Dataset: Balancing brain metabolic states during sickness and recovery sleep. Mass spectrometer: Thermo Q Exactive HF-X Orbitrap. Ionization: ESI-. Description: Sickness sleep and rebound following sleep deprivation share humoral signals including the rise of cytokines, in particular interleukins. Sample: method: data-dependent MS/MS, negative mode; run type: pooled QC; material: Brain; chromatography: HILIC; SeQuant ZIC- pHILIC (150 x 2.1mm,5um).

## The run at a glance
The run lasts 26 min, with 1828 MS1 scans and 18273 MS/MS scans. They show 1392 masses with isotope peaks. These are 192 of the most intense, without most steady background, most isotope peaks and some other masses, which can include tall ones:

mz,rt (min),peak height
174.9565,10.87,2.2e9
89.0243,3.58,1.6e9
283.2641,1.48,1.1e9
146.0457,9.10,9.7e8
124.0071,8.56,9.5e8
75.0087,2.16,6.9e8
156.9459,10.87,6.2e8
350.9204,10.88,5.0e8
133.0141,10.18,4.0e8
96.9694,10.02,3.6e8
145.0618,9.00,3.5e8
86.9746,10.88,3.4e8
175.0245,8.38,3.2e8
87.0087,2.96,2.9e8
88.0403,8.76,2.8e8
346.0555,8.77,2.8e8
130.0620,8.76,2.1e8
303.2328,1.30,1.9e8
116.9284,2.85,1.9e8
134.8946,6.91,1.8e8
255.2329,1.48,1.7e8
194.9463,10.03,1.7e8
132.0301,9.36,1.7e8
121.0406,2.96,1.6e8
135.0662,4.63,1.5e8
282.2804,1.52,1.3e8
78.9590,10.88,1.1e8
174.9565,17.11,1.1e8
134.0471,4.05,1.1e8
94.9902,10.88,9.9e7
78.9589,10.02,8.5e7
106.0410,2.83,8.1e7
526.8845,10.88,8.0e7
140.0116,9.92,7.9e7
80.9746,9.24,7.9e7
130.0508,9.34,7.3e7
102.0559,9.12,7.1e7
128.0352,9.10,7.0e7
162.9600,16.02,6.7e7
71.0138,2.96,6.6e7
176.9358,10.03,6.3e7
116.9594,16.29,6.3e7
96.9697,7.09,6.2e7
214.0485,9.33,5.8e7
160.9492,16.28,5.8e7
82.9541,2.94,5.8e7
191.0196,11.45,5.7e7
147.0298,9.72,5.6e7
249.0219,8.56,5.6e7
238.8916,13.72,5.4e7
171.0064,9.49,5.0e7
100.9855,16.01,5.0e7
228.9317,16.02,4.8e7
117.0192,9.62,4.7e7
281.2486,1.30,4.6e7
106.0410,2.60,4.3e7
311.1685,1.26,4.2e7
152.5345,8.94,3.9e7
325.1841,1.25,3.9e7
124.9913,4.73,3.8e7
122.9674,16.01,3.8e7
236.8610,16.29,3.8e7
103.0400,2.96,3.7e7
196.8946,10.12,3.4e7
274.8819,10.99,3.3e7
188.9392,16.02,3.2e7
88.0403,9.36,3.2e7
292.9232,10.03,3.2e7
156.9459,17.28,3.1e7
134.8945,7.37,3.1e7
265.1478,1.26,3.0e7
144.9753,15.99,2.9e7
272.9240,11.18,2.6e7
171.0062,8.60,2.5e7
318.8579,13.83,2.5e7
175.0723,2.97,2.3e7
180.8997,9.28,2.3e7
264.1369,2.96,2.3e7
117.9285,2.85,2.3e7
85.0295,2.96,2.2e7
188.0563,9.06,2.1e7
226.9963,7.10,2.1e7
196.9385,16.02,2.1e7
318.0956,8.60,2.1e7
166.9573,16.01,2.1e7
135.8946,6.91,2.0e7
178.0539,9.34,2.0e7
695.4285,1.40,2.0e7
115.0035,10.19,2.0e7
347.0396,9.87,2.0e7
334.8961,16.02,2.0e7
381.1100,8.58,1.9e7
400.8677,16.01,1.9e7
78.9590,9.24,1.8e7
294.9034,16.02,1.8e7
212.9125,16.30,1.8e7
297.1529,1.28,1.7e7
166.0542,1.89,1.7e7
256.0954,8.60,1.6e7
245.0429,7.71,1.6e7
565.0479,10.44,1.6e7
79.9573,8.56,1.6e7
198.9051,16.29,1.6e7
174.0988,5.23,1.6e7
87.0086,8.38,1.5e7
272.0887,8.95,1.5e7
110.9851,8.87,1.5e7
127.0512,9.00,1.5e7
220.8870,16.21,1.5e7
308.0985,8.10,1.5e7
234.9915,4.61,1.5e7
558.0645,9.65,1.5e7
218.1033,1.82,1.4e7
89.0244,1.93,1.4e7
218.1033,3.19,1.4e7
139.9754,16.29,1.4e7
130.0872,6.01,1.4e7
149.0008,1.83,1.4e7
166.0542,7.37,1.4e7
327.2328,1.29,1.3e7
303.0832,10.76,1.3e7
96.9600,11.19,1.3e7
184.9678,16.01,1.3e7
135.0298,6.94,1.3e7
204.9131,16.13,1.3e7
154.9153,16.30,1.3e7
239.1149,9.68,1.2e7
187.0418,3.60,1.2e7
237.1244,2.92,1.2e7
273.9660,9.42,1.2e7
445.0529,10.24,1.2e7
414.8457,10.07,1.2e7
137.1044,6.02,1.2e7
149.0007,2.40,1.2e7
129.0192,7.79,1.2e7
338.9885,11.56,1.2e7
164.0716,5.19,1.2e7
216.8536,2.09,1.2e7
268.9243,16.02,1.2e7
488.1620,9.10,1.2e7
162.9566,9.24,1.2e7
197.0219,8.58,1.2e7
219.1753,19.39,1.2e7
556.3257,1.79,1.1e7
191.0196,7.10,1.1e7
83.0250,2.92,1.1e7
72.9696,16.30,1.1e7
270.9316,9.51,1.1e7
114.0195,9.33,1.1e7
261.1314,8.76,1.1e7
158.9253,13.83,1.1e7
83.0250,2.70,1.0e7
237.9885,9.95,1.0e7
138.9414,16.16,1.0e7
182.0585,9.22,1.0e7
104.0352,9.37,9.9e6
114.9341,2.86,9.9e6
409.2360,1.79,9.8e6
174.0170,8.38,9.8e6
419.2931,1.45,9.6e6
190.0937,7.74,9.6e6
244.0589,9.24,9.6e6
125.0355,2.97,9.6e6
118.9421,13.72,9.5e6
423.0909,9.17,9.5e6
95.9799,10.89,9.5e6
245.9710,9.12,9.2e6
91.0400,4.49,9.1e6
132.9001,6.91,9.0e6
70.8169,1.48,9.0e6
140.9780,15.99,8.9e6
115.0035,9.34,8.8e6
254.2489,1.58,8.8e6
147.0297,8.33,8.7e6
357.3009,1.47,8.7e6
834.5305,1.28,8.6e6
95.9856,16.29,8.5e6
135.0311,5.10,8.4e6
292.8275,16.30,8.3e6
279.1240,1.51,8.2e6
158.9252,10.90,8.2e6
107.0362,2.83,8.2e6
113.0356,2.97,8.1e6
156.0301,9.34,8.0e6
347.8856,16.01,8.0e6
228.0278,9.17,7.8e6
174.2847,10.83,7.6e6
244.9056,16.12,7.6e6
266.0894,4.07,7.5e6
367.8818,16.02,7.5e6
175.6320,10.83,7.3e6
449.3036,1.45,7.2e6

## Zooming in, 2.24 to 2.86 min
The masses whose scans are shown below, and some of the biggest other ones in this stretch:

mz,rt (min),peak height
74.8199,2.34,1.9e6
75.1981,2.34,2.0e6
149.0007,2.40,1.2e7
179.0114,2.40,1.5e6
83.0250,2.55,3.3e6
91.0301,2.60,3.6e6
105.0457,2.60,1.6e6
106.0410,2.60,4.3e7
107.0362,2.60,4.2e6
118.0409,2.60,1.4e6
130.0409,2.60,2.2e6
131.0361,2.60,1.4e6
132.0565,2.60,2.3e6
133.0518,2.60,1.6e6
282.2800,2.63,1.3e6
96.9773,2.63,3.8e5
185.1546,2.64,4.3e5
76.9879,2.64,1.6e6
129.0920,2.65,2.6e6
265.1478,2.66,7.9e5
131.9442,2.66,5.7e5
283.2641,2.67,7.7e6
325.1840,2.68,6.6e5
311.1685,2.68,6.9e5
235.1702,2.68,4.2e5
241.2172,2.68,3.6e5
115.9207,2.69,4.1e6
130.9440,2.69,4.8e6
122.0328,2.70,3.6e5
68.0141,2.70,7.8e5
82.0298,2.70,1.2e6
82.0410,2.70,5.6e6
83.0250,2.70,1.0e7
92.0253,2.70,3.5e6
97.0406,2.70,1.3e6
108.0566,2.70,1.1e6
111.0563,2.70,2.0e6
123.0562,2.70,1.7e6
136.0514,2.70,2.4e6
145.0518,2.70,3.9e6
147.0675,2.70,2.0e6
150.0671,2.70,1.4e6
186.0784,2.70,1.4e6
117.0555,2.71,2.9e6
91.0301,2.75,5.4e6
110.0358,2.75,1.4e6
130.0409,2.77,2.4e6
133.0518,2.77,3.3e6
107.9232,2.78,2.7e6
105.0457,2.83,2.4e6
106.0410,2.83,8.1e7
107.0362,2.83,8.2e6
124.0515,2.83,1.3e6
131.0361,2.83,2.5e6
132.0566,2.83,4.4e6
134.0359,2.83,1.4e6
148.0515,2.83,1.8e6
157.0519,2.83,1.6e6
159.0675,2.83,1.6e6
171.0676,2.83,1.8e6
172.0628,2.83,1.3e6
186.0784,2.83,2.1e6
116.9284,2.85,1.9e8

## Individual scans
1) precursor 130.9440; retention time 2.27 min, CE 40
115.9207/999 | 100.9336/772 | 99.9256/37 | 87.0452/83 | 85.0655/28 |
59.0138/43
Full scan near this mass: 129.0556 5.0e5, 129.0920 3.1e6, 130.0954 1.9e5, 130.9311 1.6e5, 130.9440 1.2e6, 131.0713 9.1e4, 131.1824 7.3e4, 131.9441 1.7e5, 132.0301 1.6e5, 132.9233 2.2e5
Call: Likely inorganic or metal-containing ion.

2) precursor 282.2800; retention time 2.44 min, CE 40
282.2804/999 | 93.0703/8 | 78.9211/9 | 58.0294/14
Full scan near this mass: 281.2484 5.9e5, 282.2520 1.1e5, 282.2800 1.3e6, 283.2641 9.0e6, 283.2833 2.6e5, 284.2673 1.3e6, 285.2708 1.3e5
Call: Ion C18H36NO-, likely [M-H]- of C18H37NO; structure open.
Annotated peaks:
- 58.0294 C2H4NO-
- 93.0703 C7H9-
- 282.2804 precursor

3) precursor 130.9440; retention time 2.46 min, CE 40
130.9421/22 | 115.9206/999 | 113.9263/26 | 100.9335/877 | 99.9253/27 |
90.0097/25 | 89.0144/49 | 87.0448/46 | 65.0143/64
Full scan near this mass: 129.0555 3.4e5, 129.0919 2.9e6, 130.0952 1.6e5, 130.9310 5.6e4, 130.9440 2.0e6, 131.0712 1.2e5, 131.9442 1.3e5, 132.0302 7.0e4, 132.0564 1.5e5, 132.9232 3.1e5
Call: Likely inorganic or metal-containing ion.

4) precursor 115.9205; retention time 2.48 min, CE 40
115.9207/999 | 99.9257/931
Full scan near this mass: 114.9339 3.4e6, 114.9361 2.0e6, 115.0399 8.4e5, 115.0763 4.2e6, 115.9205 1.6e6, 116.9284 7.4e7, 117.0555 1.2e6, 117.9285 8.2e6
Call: Likely inorganic or metal-containing ion.

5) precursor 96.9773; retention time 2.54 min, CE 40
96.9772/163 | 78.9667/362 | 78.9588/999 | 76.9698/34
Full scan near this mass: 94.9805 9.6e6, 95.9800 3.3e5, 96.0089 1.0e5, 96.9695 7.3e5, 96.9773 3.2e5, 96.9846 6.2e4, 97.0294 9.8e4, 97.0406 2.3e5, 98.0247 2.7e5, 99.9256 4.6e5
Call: Likely inorganic or metal-containing ion. The spectrum may be mixed.

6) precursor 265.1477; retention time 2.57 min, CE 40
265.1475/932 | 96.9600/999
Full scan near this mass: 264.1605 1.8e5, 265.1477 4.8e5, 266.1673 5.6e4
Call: Ion C12H25O4S-, likely [M-H]- of C12H26O4S; structure open.
Annotated peaks:
- 96.9600 HO4S-
- 265.1475 precursor

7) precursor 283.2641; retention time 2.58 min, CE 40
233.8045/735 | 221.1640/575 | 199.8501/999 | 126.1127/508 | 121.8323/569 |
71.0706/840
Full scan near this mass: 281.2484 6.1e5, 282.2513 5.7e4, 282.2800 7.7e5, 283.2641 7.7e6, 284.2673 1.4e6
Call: Tentative composition C18H35O2-. Some main peaks are unassigned, so the spectrum may be mixed.

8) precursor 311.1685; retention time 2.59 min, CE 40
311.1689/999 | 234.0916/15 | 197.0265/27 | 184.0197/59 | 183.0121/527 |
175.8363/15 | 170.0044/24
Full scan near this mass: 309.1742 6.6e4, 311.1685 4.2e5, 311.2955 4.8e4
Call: Ion C17H27O3S-, likely [M-H]- of C17H28O3S; structure open.
Annotated peaks:
- 183.0121 C8H7O3S-
- 184.0197 C8H8O3S-•
- 311.1689 precursor
Ranked candidates for C17H28O3S [M-H]-:
- 0.13 4-undecan-3-ylbenzenesulfonic acid, CCCCCCCCC(CC)c1ccc(S(=O)(=O)O)cc1
- 0.11 4-undecan-6-ylbenzenesulfonic acid, CCCCCC(CCCCC)c1ccc(S(=O)(=O)O)cc1
- 0.07 C11-LAS, CCCCCCC(CCCC)c1ccc(S(=O)(=O)O)cc1
- 0.07 4-undecan-2-ylbenzenesulfonic acid, CCCCCCCCCC(C)c1ccc(S(=O)(=O)O)cc1
- 0.62 none of these

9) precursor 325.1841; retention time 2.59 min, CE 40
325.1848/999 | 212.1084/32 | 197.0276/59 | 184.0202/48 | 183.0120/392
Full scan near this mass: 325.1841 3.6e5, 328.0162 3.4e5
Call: Ion C18H29O3S-, likely [M-H]- of C18H30O3S; structure open.
Annotated peaks:
- 183.0120 C8H7O3S-
- 184.0202 C8H8O3S-•
- 197.0276 C9H9O3S-
- 325.1848 precursor
Ranked candidates for C18H30O3S [M-H]-:
- 0.09 4-dodecan-3-ylbenzenesulfonic acid, CCCCCCCCCC(CC)c1ccc(S(=O)(=O)O)cc1
- 0.09 4-dodecan-6-ylbenzenesulfonic acid, CCCCCCC(CCCCC)c1ccc(S(=O)(=O)O)cc1
- 0.06 4-dodecan-2-ylbenzenesulfonic acid, CCCCCCCCCCC(C)c1ccc(S(=O)(=O)O)cc1
- 0.05 Dodecylbenzenesulfonic acid, CCCCCCCCCCCCc1ccc(S(=O)(=O)O)cc1
- 0.71 none of these

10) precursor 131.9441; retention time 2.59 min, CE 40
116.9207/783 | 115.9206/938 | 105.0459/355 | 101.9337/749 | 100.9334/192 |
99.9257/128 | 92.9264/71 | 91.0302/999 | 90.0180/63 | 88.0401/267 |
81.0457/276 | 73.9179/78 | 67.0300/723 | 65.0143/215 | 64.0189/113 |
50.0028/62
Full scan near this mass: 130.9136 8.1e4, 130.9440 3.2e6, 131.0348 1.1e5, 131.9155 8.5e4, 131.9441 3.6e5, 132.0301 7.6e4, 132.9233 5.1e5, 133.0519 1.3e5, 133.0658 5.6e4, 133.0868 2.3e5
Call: Precursor loses CH2O to 101.9337. Formula: undetermined. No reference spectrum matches.

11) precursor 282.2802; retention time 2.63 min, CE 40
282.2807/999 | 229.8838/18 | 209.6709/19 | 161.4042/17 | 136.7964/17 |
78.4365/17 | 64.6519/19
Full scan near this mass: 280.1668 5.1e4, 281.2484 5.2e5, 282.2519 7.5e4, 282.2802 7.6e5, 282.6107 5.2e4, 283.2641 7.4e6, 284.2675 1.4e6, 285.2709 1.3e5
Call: Composition C18H36NO-; not identified further. A better scan would help confirm this.

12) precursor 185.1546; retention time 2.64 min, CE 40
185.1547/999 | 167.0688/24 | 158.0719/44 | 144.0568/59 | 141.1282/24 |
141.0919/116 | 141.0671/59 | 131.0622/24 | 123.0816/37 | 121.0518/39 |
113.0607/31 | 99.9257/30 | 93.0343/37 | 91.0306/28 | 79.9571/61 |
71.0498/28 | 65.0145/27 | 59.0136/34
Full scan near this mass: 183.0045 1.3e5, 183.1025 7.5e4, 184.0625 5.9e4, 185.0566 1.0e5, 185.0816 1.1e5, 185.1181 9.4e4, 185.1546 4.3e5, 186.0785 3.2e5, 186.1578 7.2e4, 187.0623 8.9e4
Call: Ion C11H21O2-, likely [M-H]- of C11H22O2; structure open.

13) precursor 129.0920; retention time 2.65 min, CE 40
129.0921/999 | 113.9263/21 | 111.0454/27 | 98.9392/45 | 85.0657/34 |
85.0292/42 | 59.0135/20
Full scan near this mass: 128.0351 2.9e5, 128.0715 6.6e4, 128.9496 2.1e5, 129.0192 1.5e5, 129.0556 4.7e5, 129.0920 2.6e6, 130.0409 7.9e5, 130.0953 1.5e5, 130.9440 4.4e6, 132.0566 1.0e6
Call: Ion C7H13O2-, likely [M-H]- of C7H14O2; structure open.
Annotated peaks:
- 59.0135 C2H3O2- loss of C5H10
- 85.0292 C4H5O2- loss of C3H8
- 85.0657 C5H9O- loss of C2H4O
- 129.0921 precursor

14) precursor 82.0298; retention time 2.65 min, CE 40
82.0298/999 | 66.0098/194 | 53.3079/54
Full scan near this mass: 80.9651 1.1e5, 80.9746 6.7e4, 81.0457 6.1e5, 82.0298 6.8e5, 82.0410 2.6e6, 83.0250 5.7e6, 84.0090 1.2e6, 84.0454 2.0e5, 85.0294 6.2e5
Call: Tentative composition C4H4NO-. May be an in-source fragment. The spectrum may be mixed.

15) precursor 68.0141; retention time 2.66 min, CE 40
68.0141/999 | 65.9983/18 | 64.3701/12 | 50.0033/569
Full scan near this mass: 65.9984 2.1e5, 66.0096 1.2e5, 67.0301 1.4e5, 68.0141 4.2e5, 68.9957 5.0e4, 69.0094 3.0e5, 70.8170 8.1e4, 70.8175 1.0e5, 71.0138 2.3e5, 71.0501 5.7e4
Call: Composition C3H2NO-; not identified further. May be an in-source fragment.
Annotated peaks:
- 50.0033 C3N- loss of H2O
- 68.0141 precursor

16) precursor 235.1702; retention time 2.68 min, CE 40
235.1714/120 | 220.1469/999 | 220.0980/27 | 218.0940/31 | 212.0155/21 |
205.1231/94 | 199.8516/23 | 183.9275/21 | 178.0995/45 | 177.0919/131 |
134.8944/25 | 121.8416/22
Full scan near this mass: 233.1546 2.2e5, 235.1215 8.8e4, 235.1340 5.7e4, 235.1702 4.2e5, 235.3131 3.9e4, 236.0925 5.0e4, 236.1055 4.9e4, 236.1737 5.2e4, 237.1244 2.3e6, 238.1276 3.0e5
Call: Ion C15H23O2-, likely [M-H]- of C15H24O2; structure open.
Annotated peaks:
- 177.0919 C11H13O2- loss of C4H10
- 205.1231 C13H17O2- loss of C2H6
- 220.1469 C14H20O2-•
- 235.1714 precursor
Ranked candidates for C15H24O2 [M-H]-:
- 0.30 2,6-di-tert-butyl-4-methoxyphenol, COc1cc(C(C)(C)C)c(O)c(C(C)(C)C)c1
- 0.16 2,5-Di-tert-butyl-4-methoxyphenol, COc1cc(C(C)(C)C)c(O)cc1C(C)(C)C
- 0.54 none of these

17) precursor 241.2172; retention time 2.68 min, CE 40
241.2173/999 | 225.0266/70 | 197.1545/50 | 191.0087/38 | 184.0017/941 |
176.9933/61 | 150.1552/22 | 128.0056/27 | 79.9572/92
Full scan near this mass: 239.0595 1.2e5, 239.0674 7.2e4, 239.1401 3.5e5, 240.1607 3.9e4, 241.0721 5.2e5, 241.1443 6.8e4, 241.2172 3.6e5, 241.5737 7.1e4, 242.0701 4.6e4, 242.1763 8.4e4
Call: Tentative composition C15H29O2-. The spectrum may be mixed.

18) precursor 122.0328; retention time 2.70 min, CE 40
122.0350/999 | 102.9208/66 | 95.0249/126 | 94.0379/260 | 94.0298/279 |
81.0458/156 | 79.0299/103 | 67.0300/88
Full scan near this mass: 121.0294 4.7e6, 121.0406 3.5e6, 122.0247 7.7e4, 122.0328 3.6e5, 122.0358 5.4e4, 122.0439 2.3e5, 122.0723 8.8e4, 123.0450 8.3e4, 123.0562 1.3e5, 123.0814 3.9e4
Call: Precursor loses CO to 94.0379. Formula: undetermined. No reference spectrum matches. The spectrum may be mixed.

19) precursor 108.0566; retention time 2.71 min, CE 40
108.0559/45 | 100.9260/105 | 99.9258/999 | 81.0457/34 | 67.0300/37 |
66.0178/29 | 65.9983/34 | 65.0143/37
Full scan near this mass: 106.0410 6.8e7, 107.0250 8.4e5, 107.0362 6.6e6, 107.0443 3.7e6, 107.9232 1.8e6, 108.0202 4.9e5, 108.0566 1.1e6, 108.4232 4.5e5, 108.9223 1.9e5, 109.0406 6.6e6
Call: Tentative composition C5H6N3-. Some main peaks are unassigned, so the spectrum may be mixed. The spectrum may be mixed.

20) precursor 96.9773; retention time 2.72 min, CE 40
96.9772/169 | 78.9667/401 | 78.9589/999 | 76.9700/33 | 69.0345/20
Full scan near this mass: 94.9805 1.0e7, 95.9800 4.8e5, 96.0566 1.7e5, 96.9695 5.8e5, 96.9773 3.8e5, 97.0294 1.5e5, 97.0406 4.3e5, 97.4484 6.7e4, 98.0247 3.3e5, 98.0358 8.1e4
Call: Likely inorganic or metal-containing ion. The spectrum may be mixed.

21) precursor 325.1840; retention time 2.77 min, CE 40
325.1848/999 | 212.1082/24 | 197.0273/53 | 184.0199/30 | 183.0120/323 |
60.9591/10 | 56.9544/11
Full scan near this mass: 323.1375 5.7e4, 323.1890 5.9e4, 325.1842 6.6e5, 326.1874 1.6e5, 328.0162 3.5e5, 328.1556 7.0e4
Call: [M-H]- of C18H30O3S; a weak lead is 4-dodecan-6-ylbenzenesulfonic acid, CCCCCCC(CCCCC)c1ccc(S(=O)(=O)O)cc1 or something close to it. Likely class: Benzene and substituted derivatives.
Annotated peaks:
- 183.0120 C8H7O3S-
- 197.0273 C9H9O3S-
- 325.1848 precursor

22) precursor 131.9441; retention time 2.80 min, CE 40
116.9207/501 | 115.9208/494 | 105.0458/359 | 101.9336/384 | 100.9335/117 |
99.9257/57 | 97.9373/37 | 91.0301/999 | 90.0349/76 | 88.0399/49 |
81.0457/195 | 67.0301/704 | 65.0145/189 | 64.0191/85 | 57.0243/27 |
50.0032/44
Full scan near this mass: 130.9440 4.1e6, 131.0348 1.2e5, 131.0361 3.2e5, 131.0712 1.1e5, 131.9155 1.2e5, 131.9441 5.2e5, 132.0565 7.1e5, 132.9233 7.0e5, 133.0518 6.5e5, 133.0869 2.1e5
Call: Precursor loses CH2O to 101.9336. Formula: undetermined. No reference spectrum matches. The spectrum may be mixed.

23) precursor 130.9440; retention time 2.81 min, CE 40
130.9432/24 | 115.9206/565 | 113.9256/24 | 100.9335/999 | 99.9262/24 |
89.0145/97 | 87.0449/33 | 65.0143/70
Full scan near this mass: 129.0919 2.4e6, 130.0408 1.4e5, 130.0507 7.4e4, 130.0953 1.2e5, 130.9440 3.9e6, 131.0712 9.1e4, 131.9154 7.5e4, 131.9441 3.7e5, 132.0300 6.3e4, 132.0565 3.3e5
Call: Likely inorganic or metal-containing ion.

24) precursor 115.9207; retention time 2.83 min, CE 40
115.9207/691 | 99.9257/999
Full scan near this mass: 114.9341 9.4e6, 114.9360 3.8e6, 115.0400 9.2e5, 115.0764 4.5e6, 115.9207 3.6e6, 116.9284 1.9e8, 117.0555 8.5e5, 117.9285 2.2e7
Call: Likely inorganic or metal-containing ion.

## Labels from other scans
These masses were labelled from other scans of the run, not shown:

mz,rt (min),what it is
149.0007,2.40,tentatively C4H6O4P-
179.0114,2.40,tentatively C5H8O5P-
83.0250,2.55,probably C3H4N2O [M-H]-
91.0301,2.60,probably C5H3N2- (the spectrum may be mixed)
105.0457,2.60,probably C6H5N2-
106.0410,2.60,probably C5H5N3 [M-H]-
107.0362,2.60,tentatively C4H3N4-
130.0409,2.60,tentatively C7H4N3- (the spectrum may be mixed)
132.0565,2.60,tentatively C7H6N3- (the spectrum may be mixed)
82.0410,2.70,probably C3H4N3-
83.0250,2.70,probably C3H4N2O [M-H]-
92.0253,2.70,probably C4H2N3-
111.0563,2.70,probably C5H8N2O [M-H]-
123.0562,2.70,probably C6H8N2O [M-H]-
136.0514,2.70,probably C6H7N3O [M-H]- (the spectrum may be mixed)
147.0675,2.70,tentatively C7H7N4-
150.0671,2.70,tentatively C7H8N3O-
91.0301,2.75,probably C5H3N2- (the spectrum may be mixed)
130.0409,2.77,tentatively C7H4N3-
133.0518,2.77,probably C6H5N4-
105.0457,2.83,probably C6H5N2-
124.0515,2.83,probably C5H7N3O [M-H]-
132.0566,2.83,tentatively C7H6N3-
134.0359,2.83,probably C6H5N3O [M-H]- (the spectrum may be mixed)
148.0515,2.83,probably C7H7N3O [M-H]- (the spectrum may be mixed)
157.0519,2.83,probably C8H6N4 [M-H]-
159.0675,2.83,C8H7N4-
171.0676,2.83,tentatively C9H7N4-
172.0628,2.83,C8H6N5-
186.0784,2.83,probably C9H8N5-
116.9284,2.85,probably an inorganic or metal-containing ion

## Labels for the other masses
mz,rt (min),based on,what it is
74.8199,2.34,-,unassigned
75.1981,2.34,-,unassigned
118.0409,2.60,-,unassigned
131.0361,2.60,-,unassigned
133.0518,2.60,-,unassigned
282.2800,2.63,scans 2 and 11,probably C18H37NO [M-H]-
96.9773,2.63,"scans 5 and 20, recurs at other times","probably an inorganic or metal-containing ion (perhaps background, or a peak's tail)"
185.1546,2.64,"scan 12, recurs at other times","probably C11H22O2 [M-H]- (perhaps background, or a peak's tail)"
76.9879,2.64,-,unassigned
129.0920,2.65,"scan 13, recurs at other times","probably C7H14O2 [M-H]- (perhaps background, or a peak's tail)"
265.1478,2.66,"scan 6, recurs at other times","probably C12H26O4S [M-H]- (perhaps background, or a peak's tail)"
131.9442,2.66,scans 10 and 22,unassigned
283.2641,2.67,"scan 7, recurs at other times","tentatively C18H35O2- (the spectrum may be mixed) (perhaps background, or a peak's tail)"
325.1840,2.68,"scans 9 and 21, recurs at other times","tentatively 4-dodecan-6-ylbenzenesulfonic acid or an isomer, C18H30O3S [M-H]-, usually a lab contaminant (perhaps background, or a peak's tail)"
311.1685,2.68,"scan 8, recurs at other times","probably C17H28O3S [M-H]- (perhaps background, or a peak's tail)"
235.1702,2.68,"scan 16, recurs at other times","probably C15H24O2 [M-H]- (perhaps background, or a peak's tail)"
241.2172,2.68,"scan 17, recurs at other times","tentatively C15H29O2- (the spectrum may be mixed) (perhaps background, or a peak's tail)"
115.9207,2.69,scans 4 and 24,probably an inorganic or metal-containing ion
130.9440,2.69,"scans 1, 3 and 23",probably an inorganic or metal-containing ion
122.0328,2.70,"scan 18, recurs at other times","unassigned (perhaps background, or a peak's tail)"
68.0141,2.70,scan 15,probably C3H2NO-
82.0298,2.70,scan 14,tentatively C4H4NO- (the spectrum may be mixed)
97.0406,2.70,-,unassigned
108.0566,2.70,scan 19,tentatively C5H6N3- (the spectrum may be mixed)
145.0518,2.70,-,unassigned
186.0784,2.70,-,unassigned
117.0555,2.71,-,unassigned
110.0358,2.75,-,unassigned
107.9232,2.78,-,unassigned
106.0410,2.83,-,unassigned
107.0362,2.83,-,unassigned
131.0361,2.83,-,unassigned